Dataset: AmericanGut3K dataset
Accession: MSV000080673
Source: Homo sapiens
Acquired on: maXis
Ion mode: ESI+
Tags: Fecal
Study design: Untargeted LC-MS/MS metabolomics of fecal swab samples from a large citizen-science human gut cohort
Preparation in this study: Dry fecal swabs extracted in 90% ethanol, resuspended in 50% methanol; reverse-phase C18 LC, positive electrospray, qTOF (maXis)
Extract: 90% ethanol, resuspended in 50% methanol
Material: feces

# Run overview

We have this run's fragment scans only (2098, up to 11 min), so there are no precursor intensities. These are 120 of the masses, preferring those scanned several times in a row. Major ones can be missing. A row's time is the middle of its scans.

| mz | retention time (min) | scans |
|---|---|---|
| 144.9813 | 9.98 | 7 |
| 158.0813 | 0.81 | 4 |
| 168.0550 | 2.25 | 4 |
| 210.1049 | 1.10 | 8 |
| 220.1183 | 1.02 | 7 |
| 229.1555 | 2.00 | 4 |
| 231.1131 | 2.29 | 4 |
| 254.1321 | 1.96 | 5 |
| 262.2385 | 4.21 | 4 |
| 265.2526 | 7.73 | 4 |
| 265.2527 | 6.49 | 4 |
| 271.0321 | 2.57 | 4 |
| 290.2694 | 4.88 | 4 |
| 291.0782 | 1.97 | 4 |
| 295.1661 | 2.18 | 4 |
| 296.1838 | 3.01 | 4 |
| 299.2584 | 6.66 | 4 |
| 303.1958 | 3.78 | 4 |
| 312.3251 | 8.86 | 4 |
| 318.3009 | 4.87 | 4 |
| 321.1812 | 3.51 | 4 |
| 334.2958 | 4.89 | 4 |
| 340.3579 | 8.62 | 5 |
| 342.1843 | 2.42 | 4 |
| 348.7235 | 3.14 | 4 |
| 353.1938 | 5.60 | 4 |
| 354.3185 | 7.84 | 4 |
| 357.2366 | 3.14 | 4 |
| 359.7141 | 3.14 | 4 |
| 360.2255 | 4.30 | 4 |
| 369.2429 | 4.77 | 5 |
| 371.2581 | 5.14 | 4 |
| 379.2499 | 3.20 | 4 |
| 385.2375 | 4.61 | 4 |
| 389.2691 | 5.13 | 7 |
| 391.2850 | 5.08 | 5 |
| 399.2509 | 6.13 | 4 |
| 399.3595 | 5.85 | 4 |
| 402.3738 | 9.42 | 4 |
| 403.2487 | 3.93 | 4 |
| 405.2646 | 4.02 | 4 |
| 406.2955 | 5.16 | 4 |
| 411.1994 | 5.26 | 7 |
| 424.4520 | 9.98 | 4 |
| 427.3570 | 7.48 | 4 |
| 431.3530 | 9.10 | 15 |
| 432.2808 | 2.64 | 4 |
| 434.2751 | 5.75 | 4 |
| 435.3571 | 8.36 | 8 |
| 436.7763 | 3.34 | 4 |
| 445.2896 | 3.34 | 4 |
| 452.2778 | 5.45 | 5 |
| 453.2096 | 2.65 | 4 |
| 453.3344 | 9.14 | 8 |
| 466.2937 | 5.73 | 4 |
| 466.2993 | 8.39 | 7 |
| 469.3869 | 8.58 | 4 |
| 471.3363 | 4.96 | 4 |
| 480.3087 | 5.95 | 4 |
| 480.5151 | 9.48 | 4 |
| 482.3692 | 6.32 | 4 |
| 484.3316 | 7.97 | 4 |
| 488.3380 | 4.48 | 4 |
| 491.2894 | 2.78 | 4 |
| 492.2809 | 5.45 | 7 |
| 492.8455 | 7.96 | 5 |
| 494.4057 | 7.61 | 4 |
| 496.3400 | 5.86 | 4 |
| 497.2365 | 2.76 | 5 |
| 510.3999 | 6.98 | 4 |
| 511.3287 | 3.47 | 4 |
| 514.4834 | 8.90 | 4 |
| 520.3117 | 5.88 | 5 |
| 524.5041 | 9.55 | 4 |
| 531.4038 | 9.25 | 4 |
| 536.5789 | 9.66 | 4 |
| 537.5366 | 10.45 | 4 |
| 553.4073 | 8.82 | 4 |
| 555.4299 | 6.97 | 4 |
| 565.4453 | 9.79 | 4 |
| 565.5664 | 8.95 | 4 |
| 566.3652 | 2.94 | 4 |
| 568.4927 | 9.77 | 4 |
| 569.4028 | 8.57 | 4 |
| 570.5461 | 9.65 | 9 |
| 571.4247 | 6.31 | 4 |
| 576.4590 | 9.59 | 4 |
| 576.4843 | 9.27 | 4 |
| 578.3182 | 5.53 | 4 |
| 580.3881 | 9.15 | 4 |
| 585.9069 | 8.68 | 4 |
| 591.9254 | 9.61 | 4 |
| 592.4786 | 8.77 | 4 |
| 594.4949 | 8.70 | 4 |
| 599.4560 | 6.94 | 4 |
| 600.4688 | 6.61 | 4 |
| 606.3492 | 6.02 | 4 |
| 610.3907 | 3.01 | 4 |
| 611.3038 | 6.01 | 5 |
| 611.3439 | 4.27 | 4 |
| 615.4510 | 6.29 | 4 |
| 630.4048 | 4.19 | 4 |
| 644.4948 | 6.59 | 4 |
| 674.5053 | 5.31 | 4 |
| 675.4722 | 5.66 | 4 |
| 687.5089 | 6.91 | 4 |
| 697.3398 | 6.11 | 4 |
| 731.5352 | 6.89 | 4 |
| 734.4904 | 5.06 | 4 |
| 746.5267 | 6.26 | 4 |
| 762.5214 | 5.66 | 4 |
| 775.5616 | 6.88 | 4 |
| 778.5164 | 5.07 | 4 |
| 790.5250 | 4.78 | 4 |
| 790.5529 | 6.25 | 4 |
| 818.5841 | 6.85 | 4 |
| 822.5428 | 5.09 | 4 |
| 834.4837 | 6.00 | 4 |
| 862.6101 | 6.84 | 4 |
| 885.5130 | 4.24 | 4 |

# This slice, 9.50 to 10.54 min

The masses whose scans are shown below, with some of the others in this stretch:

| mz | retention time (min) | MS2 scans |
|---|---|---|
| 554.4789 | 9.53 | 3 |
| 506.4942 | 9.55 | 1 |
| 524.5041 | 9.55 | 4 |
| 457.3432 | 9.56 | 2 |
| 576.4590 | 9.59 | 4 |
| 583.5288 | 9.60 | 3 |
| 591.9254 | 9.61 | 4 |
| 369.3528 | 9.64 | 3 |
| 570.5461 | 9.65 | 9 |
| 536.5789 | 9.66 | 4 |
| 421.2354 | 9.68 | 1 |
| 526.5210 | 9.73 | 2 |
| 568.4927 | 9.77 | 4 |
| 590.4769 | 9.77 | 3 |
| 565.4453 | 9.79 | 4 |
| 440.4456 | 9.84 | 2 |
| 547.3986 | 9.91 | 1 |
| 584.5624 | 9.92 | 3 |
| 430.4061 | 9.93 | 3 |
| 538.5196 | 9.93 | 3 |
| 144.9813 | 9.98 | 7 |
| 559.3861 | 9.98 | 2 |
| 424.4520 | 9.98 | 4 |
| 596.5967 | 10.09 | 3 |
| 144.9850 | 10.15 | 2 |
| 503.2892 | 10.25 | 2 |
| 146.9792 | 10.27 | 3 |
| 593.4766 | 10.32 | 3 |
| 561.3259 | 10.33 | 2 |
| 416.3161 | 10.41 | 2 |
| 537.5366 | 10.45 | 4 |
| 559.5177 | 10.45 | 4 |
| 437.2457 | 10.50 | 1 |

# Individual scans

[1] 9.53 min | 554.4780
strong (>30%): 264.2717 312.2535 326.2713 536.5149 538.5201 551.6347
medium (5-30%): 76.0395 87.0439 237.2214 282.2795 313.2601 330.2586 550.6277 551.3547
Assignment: Ion formula probably C33H64NO5+. Some main peaks are unassigned, so the spectrum may be mixed.

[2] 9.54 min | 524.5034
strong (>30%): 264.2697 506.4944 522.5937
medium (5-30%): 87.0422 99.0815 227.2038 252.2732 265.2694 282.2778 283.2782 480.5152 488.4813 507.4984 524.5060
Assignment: Cer 18:1;O2/15:0, C33H65NO3, [M+H]+; ceramide by its class-specific fragments.
Fragment ions: 264.2697 C18H34N+; 282.2778 C18H36NO+; 480.5152 C32H66NO+ loss of CO2; 488.4813 C33H62NO+ loss of 2 H2O; 506.4944 C33H64NO2+ loss of H2O; 524.5060 C33H66NO3+ precursor

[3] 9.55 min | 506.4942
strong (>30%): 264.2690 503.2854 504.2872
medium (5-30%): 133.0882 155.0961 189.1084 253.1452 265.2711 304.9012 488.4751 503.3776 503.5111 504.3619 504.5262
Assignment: Comes out with scan 2, and together they fit one molecule, C33H65NO3, as [M+H]+ there and [M+H-H2O]+ here. So this ion is probably C33H64NO2+.

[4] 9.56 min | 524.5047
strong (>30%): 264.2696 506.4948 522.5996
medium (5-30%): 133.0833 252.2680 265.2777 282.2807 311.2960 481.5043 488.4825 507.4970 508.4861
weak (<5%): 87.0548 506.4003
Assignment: The fragments point to ceramide: Cer 18:1;O2/15:0, C33H65NO3, [M+H]+.
Fragment ions: 252.2680 C17H34N+; 264.2696 C18H34N+; 488.4825 C33H62NO+ loss of 2 H2O; 506.4948 C33H64NO2+ loss of H2O

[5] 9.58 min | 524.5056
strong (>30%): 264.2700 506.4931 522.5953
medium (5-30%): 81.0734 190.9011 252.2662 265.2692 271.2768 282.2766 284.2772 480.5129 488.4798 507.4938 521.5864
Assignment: The fragments point to ceramide: Cer 18:1;O2/15:0, C33H65NO3, [M+H]+. Double-bond positions are not determined.
Fragment ions: 480.5129 C32H66NO+ loss of CO2; 488.4798 C33H62NO+ loss of 2 H2O; 506.4931 C33H64NO2+ loss of H2O

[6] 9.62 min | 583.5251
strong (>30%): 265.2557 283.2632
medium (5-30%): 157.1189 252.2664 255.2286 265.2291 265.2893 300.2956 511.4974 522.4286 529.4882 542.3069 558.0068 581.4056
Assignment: Ion formula probably C36H71O5+. A better scan would help confirm this.
Structure candidates for C36H70O5 [M+H]+, most likely first: 12-(12-hydroxyoctadecanoyloxy)octadecanoic acid, CCCCCCC(O)CCCCCCCCCCC(=O)OC(CCCCCC)CCCCCCCCCCC(=O)O, p=0.16; 12-(7-hydroxyoctadecanoyloxy)octadecanoic acid, CCCCCCCCCCCC(O)CCCCCC(=O)OC(CCCCCC)CCCCCCCCCCC(=O)O, p=0.05; other, p=0.79
Fragment ions: 265.2893 C19H37+; 283.2632 C18H35O2+

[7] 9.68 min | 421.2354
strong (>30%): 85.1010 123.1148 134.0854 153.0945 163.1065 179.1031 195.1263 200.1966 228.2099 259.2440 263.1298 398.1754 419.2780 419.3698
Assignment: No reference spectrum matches. Formula: undetermined. By mass alone: 163.1065 C6H15N2O3+, 85.1010 C6H13+.

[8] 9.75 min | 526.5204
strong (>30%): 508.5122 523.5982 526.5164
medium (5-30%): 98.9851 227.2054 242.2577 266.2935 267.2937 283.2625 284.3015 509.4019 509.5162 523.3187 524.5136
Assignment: Ion formula probably C33H68NO3+.

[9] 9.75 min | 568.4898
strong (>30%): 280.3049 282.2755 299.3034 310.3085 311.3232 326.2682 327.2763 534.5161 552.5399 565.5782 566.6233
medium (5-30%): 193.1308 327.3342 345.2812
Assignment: Ion formula probably C34H66NO5+. A better scan would help confirm this. Some main peaks are unassigned, so the spectrum may be mixed.

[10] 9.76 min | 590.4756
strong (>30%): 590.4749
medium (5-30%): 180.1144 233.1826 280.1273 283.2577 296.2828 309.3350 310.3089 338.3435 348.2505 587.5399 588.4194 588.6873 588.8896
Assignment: Ion formula probably C36H64NO5+. A better scan would help confirm this.

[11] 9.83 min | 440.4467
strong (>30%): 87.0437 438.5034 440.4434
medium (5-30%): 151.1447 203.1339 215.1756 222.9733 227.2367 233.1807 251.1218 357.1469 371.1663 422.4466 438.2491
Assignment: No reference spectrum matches. Formula: undetermined. By mass alone: 87.0437 C4H7O2+.

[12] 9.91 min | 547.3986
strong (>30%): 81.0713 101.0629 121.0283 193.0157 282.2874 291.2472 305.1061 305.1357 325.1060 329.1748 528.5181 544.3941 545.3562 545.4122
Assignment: Likely formula C33H54O6 ([M+H]+, ion C33H55O6+). Some main peaks are unassigned, so the spectrum may be mixed.

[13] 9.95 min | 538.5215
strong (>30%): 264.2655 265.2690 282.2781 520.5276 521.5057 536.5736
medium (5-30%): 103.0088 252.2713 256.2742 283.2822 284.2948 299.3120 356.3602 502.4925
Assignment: Cer 18:1;O2/16:0, C34H67NO3, [M+H]+; ceramide by its class-specific fragments. Double-bond positions are not determined.
Fragment ions: 282.2781 C18H36NO+; 284.2948 C18H38NO+

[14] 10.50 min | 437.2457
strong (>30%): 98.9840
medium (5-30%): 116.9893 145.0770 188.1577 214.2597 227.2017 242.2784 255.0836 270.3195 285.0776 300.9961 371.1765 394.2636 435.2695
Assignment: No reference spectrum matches. Tentative formulas, best first: C24H38O5P+ 0.08.

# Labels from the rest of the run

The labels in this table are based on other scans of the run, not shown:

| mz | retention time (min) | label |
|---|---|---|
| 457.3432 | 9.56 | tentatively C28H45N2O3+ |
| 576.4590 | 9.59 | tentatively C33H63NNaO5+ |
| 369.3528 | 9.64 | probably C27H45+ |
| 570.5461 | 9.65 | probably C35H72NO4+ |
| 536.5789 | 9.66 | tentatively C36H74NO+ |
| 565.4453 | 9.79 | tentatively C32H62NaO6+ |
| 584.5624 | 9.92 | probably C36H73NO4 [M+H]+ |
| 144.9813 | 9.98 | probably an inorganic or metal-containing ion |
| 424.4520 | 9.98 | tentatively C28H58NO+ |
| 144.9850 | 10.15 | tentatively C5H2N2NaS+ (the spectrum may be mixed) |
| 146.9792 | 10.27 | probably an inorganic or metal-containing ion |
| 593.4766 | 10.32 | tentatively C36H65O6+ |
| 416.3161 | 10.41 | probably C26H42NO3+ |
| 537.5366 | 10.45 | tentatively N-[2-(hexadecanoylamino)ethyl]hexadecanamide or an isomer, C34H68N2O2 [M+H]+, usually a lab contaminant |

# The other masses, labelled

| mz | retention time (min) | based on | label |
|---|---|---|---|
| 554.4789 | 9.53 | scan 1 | tentatively C33H64NO5+ (the spectrum may be mixed) |
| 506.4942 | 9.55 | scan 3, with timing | probably [M+H-H2O]+ of the molecule that gives 524.5041 (Cer 18:1;O2/15:0) |
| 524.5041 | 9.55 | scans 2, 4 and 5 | Cer 18:1;O2/15:0, C33H65NO3 [M+H]+ |
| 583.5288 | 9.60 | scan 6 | tentatively C36H71O5+ |
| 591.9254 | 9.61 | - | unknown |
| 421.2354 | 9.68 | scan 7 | unknown |
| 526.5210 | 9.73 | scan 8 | tentatively C33H68NO3+ |
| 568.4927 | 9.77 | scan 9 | tentatively C34H66NO5+ (the spectrum may be mixed) |
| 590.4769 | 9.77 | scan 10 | tentatively C36H64NO5+ |
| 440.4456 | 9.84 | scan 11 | unknown |
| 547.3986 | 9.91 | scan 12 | probably C33H54O6 [M+H]+ (the spectrum may be mixed) |
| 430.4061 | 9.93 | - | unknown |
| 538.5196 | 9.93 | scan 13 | Cer 18:1;O2/16:0, C34H67NO3 [M+H]+ |
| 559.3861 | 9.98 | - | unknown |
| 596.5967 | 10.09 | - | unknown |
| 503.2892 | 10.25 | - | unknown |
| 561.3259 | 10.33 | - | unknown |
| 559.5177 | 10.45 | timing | probably [M+Na]+ of the molecule that gives 537.5366 (tentatively N-[2-(hexadecanoylamino)ethyl]hexadecanamide or an isomer), usually a lab contaminant |
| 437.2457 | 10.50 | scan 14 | unknown |

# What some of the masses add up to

- At 9.55 min, 2 masses probably come from one molecule, Cer 18:1;O2/15:0 (C33H65NO3): 524.5041 [M+H]+ and 506.4942 [M+H-H2O]+.
- At 10.45 min, 2 masses probably come from one molecule, tentatively N-[2-(hexadecanoylamino)ethyl]hexadecanamide or an isomer (C34H68N2O2), usually a lab contaminant: 537.5366 [M+H]+ and 559.5177 [M+Na]+.